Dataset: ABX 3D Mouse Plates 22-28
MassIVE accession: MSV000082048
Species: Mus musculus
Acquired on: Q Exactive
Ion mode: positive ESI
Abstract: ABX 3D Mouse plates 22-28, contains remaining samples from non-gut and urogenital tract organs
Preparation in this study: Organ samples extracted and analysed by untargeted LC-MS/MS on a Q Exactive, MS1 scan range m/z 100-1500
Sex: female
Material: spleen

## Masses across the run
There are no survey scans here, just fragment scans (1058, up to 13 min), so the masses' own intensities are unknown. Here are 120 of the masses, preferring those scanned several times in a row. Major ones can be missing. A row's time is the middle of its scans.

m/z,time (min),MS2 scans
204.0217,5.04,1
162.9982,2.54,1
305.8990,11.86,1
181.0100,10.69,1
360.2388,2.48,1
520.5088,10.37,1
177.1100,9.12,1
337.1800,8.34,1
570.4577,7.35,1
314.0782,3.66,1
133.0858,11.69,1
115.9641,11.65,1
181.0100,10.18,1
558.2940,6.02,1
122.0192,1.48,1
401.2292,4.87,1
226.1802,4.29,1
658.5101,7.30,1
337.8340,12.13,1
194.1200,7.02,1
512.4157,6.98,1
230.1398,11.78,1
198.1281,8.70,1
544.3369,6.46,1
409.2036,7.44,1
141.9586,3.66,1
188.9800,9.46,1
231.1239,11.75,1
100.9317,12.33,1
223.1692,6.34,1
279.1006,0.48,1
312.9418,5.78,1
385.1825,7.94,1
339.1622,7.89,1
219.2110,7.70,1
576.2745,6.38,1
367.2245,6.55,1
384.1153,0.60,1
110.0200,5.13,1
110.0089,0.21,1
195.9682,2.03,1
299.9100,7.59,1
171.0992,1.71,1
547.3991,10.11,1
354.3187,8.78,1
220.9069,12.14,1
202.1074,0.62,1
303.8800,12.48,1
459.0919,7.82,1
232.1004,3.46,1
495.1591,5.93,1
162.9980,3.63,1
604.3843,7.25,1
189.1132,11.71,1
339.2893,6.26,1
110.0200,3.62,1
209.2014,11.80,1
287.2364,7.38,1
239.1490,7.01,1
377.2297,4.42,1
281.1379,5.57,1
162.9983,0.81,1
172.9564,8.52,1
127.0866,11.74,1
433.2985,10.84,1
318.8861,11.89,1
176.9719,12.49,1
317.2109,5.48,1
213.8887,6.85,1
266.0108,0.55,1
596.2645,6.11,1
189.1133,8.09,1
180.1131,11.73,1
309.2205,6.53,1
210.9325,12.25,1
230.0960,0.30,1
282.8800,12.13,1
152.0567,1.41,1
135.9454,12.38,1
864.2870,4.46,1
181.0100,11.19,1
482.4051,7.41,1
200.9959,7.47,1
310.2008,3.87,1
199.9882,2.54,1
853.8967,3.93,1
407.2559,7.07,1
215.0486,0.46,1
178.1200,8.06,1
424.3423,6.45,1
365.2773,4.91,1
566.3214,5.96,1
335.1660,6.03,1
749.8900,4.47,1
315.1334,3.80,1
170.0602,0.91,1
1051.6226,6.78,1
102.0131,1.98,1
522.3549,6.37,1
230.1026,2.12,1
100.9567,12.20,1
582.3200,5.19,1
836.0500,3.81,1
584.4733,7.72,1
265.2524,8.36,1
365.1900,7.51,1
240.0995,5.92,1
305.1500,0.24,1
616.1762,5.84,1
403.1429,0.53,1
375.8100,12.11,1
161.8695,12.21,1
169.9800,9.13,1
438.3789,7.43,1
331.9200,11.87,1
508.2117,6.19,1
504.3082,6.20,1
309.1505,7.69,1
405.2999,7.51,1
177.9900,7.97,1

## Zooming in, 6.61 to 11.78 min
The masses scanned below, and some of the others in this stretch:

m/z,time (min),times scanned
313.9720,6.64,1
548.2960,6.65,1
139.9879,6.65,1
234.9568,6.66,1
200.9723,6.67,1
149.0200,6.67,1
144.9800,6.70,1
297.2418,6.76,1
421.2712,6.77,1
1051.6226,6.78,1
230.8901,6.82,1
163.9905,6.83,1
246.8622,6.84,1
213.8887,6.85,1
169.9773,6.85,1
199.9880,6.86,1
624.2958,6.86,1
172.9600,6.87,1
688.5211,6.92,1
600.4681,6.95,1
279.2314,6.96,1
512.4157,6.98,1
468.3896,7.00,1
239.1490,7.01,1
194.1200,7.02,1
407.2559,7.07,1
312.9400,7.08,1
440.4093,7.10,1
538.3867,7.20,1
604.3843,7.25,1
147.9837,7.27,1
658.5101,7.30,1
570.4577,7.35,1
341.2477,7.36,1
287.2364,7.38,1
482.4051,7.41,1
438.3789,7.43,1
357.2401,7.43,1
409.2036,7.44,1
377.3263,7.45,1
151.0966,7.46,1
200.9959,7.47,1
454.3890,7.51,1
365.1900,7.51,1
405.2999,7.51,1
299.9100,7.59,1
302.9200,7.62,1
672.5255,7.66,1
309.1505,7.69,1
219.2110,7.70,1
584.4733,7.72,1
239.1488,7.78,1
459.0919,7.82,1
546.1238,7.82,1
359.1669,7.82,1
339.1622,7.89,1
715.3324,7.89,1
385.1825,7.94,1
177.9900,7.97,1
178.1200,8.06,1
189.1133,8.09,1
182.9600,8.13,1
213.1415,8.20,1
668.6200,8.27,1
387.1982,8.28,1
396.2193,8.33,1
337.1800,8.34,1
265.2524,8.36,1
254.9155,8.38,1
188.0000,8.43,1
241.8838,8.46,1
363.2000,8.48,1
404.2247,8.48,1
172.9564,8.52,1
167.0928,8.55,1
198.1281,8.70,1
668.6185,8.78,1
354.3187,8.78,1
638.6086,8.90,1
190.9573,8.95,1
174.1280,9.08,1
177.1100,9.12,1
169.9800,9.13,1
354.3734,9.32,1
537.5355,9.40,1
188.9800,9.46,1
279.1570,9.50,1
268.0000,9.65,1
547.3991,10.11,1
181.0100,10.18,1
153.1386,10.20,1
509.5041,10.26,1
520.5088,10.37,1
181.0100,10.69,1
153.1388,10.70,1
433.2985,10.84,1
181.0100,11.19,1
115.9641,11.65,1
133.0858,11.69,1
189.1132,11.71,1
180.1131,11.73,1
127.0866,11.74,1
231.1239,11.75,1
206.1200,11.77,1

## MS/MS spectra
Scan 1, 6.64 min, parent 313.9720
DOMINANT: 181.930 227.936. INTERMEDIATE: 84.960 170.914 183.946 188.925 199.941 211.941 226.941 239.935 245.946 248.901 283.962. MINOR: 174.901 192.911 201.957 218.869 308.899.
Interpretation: Likely inorganic or metal-containing ion. Confidence 0.80.

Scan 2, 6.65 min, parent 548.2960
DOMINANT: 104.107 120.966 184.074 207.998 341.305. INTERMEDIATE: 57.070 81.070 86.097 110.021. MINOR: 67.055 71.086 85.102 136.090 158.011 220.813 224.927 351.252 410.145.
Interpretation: Probably LPS 18:0, C24H48NO9P, as [M+Na]+. Confidence 0.77.
Annotated peaks:
- m/z 57.070 C4H9+
- m/z 67.055 C5H7+
- m/z 71.086 C5H11+
- m/z 81.070 C6H9+
- m/z 85.102 C6H13+
- m/z 86.097 C5H12N+
- m/z 104.107 C5H14NO+
- m/z 110.021 C3H5NNaO2+
- m/z 207.998 C3H8NNaO6P+
- m/z 341.305 C21H41O3+

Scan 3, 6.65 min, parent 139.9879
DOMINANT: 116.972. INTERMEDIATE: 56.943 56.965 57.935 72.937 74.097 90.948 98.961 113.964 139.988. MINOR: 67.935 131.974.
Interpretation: Likely inorganic or metal-containing ion. Confidence 0.80.

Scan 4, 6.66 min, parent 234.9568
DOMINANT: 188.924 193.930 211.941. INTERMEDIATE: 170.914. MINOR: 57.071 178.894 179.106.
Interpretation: Likely inorganic or metal-containing ion. Confidence 0.80.

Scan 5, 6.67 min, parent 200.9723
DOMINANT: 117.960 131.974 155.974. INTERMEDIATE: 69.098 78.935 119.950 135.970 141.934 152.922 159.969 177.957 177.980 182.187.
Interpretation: Likely inorganic or metal-containing ion. Confidence 0.80.

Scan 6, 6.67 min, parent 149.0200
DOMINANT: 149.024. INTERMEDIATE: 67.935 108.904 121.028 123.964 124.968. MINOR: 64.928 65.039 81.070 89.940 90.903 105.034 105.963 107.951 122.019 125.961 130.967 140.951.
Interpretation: Likely inorganic or metal-containing ion. Confidence 0.80.

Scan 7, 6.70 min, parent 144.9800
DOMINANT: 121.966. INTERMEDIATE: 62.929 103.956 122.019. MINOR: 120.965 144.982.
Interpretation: Likely inorganic or metal-containing ion. Confidence 0.80.

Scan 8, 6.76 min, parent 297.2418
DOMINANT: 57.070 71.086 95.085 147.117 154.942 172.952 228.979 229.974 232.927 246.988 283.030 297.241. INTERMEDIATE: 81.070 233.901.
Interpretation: Ion formula probably C18H33O3+. A better scan would help confirm this. Some main peaks are unassigned, so the spectrum may be mixed.

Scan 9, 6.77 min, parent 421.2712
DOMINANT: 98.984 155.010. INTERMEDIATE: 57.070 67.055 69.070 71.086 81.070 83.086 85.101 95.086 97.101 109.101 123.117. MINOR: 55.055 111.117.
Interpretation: Ion formula probably C23H42KO4+. Another ion of the same compound would help confirm this. Confidence 0.85.
Annotated peaks:
- m/z 57.070 C4H9+
- m/z 67.055 C5H7+
- m/z 69.070 C5H9+
- m/z 71.086 C5H11+
- m/z 81.070 C6H9+
- m/z 83.086 C6H11+
- m/z 85.101 C6H13+
- m/z 95.086 C7H11+
- m/z 97.101 C7H13+
- m/z 98.984 C2H4KO2+
- m/z 109.101 C8H13+
- m/z 123.117 C9H15+
- m/z 155.010 C5H8KO3+

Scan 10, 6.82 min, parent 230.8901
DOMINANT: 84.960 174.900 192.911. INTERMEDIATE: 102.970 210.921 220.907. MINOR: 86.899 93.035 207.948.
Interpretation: Likely inorganic or metal-containing ion. Confidence 0.80.

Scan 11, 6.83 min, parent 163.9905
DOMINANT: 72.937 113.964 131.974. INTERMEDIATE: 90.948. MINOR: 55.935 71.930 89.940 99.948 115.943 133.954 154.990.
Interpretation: Likely inorganic or metal-containing ion. Confidence 0.80.

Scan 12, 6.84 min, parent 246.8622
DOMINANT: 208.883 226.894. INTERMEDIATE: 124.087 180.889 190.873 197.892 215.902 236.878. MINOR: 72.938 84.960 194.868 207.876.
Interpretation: Likely inorganic or metal-containing ion. Confidence 0.80.

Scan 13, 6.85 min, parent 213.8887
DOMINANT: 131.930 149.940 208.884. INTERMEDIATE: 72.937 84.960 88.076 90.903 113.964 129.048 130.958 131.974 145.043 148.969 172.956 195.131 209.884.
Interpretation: Likely inorganic or metal-containing ion. Confidence 0.80.

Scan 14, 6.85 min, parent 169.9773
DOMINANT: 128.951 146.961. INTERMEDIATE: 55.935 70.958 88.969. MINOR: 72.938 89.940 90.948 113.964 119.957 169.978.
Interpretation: Likely inorganic or metal-containing ion. Confidence 0.80.

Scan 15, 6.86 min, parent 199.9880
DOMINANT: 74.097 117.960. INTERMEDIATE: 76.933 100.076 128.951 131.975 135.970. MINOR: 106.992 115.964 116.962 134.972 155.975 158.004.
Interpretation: Likely inorganic or metal-containing ion. Confidence 0.80.

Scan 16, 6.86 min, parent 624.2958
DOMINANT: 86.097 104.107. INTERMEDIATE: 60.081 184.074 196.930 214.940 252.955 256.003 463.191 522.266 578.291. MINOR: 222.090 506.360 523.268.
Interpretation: Precursor loses CH2O2 to 578.291. By mass alone: 104.107 C5H14NO+, 86.097 C5H12N+, 60.081 C3H10N+. Formula candidates: C30H51KNO8S+ 0.10. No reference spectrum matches.

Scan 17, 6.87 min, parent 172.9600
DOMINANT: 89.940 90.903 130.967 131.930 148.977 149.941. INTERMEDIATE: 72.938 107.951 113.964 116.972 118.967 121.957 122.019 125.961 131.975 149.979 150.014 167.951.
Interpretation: Likely inorganic or metal-containing ion. Confidence 0.80.

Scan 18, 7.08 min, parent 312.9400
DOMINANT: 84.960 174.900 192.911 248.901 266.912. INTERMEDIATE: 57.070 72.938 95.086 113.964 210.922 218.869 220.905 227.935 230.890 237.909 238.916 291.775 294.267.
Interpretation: Likely inorganic or metal-containing ion. Confidence 0.80.

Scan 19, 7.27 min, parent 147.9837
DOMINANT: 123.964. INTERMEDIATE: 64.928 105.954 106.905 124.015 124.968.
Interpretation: Likely inorganic or metal-containing ion. Confidence 0.80.

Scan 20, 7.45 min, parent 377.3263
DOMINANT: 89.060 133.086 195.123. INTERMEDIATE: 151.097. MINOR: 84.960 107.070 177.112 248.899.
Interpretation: C21H45O5+; most likely C21H44O5 as [M+H]+. No structure assigned. Confidence 0.98. Class: Organooxygen compounds.
Annotated peaks:
- m/z 151.097 C6H15O4+
- m/z 195.123 C8H19O5+ (C13H26 lost)
Candidates for C21H44O5 [M+H]+, with the chance of each:
- 0.46 2-[2-[2-(2-tridecoxyethoxy)ethoxy]ethoxy]ethanol, CCCCCCCCCCCCCOCCOCCOCCOCCO
- 0.03 2-[2-[2-[2-(11-methyldodecoxy)ethoxy]ethoxy]ethoxy]ethanol, CC(C)CCCCCCCCCCOCCOCCOCCOCCO
- 0.51 none of these

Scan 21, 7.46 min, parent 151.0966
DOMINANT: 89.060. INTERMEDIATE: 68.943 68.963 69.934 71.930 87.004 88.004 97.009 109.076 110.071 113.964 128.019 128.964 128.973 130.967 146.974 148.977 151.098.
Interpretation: C6H15O4+; most likely C6H14O4 as [M+H]+. No structure assigned. Confidence 0.90.
Annotated peaks:
- m/z 89.060 C4H9O2+ (C2H6O2 lost)
- m/z 151.098 C6H15O4+ (precursor)
Candidates for C6H14O4 [M+H]+, with the chance of each:
- 0.47 Triethylene glycol, OCCOCCOCCO
- 0.53 none of these

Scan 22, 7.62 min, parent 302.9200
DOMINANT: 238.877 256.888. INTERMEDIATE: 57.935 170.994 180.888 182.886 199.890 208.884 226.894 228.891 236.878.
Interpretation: Likely inorganic or metal-containing ion. Confidence 0.80.

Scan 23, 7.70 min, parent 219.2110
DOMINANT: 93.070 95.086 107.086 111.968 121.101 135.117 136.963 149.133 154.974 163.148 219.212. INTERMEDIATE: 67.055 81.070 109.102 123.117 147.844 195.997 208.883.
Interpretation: Ion formula C16H27+; adduct and structure open. Confidence 0.99.
Annotated peaks:
- m/z 67.055 C5H7+ (C11H20 lost)
- m/z 81.070 C6H9+ (C10H18 lost)
- m/z 93.070 C7H9+ (C9H18 lost)
- m/z 95.086 C7H11+ (C9H16 lost)
- m/z 107.086 C8H11+ (C8H16 lost)
- m/z 109.102 C8H13+ (C8H14 lost)
- m/z 121.101 C9H13+ (C7H14 lost)
- m/z 123.117 C9H15+ (C7H12 lost)
- m/z 135.117 C10H15+ (C6H12 lost)
- m/z 149.133 C11H17+ (C5H10 lost)
- m/z 163.148 C12H19+ (C4H8 lost)
- m/z 219.212 C16H27+ (precursor)
Candidates for C16H28O [M+H-H2O]+, with the chance of each:
- 0.16 1-(2-ethylcyclopropyl)undeca-2,4-dien-6-ol, CCCCCC(O)C=CC=CCC1CC1CC
- 0.07 CCC=CCC=CC=CC(O)CCCCCC (in silico)
- 0.77 none of these

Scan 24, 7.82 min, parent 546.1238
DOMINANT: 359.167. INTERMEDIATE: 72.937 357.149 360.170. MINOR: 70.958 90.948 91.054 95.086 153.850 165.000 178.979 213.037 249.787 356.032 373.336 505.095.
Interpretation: Formula candidates: C15H31N3NaO13P2+ 0.20. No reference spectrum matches.

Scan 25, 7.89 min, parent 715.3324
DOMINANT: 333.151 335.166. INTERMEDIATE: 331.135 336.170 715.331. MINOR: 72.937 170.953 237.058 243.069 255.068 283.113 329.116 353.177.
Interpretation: Formula candidates: C35H53N2NaO10P+ 0.32; C33H56NaO13S+ 0.21. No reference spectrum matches.

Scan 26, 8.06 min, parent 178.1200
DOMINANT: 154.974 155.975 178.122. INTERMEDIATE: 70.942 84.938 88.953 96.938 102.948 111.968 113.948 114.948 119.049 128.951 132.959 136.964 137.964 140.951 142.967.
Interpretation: No confident formula. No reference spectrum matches.

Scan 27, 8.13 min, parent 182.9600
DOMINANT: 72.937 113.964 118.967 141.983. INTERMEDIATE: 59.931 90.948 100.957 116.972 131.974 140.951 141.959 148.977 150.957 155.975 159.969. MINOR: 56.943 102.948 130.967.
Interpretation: Likely inorganic or metal-containing ion. Confidence 0.80.

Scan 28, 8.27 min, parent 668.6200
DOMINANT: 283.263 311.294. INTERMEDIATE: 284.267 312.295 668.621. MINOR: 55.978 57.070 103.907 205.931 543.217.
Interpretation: Ion formula probably C41H82NO5+.
Annotated peaks:
- m/z 283.263 C18H35O2+
- m/z 311.294 C20H39O2+
- m/z 668.621 C41H82NO5+ (precursor)

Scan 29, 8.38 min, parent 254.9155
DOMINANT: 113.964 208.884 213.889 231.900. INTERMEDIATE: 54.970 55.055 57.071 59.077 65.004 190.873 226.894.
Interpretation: Likely inorganic or metal-containing ion. Confidence 0.80.

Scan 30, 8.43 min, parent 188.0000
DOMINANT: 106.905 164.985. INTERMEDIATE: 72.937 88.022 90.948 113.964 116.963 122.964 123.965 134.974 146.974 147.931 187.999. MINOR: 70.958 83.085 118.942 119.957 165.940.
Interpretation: Likely inorganic or metal-containing ion. Confidence 0.80.

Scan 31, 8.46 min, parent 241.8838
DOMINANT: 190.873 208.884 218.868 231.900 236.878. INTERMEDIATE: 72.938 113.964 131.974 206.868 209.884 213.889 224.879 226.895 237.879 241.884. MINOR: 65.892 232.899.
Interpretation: Likely inorganic or metal-containing ion. Confidence 0.80.

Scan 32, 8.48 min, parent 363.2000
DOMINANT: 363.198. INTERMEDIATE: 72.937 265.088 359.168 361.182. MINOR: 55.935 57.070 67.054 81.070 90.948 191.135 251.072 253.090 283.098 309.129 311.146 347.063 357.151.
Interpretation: By mass alone: 81.070 C6H9+, 67.054 C5H7+, 57.070 C4H9+. No confident formula. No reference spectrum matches.

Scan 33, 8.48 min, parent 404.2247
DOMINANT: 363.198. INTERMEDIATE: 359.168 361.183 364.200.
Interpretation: Formula candidates: C23H34NO3S+ 0.18. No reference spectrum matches.

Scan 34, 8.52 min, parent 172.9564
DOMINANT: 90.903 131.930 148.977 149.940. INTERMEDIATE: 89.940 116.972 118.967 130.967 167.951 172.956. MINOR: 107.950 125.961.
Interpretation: Likely inorganic or metal-containing ion. Confidence 0.80.

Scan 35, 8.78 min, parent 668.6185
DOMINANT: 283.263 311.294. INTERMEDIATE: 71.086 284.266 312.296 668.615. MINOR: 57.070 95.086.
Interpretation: Ion formula probably C41H82NO5+.
Annotated peaks:
- m/z 71.086 C5H11+
- m/z 283.263 C18H35O2+
- m/z 311.294 C20H39O2+
- m/z 668.615 C41H82NO5+ (precursor)

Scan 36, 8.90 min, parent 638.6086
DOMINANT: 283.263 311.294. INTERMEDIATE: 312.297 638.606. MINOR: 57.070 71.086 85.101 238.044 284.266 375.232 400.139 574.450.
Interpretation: Ion formula C40H80NO4+; adduct and structure open. Confidence 0.95.
Annotated peaks:
- m/z 57.070 C4H9+
- m/z 283.263 C18H35O2+
- m/z 311.294 C20H39O2+
- m/z 638.606 C40H80NO4+ (precursor)

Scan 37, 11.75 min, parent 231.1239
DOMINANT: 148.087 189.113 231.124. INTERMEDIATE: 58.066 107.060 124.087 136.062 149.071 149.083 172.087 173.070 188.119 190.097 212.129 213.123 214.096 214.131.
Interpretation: Ion formula C12H15N4O+; adduct and structure open. Confidence 1.00.
Annotated peaks:
- m/z 58.066 C3H8N+ (C9H7N3O lost)
- m/z 107.060 C6H7N2+ (C6H8N2O lost)
- m/z 124.087 C6H10N3+ (C6H5NO lost)
- m/z 148.087 C8H10N3+ (C4H5NO lost)
- m/z 149.071 C8H9N2O+ (C4H6N2 lost)
- m/z 149.083 C7H9N4+ (C5H6O lost)
- m/z 172.087 C10H10N3+ (C2H5NO lost)
- m/z 188.119 C11H14N3+ (HNCO lost)
- m/z 189.113 C10H13N4+ (C2H2O lost)
- m/z 190.097 C10H12N3O+ (C2H3N lost)
- m/z 231.124 C12H15N4O+ (precursor)

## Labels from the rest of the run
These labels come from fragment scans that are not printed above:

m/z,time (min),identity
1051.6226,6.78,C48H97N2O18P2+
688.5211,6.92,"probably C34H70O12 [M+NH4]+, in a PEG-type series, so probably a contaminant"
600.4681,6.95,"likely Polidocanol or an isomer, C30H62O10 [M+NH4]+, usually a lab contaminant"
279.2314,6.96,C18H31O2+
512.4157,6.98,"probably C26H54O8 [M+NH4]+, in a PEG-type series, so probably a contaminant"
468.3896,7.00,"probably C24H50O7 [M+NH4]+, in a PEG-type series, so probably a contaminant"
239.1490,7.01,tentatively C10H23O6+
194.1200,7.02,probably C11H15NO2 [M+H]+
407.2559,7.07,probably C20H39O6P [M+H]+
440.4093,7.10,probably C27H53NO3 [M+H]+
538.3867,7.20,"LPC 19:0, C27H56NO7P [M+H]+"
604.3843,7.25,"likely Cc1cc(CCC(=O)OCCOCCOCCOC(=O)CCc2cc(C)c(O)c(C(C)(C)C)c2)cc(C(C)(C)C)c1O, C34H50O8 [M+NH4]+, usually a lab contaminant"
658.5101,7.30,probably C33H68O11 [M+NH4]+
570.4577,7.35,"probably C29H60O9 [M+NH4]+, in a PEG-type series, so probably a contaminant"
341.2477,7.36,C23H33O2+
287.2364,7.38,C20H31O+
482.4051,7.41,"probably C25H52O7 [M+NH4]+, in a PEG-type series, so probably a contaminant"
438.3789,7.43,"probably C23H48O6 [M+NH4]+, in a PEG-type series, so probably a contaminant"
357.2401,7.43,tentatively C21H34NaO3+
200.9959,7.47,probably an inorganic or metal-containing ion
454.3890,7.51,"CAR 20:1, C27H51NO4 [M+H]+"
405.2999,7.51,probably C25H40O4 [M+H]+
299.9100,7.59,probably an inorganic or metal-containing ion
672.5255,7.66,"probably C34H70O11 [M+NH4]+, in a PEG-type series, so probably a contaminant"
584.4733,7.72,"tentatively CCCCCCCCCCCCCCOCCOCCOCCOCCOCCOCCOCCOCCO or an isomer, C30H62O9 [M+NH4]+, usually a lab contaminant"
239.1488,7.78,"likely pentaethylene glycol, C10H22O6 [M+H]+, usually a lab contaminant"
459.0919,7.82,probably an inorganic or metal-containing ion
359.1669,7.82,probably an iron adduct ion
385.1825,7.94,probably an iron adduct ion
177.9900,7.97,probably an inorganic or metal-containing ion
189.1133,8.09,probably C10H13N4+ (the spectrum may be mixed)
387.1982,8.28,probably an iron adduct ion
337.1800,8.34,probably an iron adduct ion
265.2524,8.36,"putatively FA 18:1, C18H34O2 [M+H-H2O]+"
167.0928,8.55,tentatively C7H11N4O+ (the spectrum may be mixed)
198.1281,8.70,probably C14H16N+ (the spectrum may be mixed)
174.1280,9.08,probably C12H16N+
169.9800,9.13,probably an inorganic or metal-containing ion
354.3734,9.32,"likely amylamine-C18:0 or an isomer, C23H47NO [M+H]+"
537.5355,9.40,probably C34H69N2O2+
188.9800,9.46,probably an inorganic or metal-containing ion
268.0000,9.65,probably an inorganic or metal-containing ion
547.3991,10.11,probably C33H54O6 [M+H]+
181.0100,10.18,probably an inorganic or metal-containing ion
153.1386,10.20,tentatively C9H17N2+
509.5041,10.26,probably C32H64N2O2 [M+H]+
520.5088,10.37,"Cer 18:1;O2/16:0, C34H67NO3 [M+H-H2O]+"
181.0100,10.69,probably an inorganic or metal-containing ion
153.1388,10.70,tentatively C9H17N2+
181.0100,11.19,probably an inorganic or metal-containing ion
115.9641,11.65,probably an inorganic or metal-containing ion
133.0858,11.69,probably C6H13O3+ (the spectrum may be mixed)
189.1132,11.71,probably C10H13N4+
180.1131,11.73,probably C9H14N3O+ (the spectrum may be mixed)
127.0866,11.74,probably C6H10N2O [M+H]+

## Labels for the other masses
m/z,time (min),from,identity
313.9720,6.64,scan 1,probably an inorganic or metal-containing ion
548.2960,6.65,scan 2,"likely LPS 18:0, C24H48NO9P [M+Na]+"
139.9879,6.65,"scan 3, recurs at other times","probably an inorganic or metal-containing ion (perhaps background, or a peak's tail)"
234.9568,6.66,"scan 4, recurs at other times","probably an inorganic or metal-containing ion (perhaps background, or a peak's tail)"
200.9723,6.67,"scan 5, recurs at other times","probably an inorganic or metal-containing ion (perhaps background, or a peak's tail)"
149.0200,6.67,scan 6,probably an inorganic or metal-containing ion
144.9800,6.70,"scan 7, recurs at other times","probably an inorganic or metal-containing ion (perhaps background, or a peak's tail)"
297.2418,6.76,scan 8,tentatively C18H33O3+ (the spectrum may be mixed)
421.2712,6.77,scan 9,tentatively C23H42KO4+
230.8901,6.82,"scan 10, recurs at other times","probably an inorganic or metal-containing ion (perhaps background, or a peak's tail)"
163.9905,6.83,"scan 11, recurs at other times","probably an inorganic or metal-containing ion (perhaps background, or a peak's tail)"
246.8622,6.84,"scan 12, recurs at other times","probably an inorganic or metal-containing ion (perhaps background, or a peak's tail)"
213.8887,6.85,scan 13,probably an inorganic or metal-containing ion
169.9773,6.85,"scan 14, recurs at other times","probably an inorganic or metal-containing ion (perhaps background, or a peak's tail)"
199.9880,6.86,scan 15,probably an inorganic or metal-containing ion
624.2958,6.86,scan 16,unknown
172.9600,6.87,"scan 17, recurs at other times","probably an inorganic or metal-containing ion (perhaps background, or a peak's tail)"
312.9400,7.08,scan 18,probably an inorganic or metal-containing ion
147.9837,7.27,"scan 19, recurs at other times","probably an inorganic or metal-containing ion (perhaps background, or a peak's tail)"
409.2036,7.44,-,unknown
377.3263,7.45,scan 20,probably C21H44O5 [M+H]+
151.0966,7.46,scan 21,probably C6H14O4 [M+H]+
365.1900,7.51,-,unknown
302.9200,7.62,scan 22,probably an inorganic or metal-containing ion
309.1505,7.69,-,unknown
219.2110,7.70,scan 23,C16H27+
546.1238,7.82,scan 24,unknown
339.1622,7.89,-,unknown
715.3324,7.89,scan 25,unknown
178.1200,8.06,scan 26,unknown
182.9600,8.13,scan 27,probably an inorganic or metal-containing ion
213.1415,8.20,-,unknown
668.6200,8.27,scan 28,tentatively C41H82NO5+
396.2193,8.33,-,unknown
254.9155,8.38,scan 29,probably an inorganic or metal-containing ion
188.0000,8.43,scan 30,probably an inorganic or metal-containing ion
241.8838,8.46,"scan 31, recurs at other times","probably an inorganic or metal-containing ion (perhaps background, or a peak's tail)"
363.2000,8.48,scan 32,unknown
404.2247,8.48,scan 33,unknown
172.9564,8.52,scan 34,probably an inorganic or metal-containing ion
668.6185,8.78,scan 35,tentatively C41H82NO5+
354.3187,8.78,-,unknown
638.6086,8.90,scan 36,C40H80NO4+
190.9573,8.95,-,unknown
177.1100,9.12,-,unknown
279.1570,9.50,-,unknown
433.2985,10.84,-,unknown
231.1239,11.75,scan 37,C12H15N4O+
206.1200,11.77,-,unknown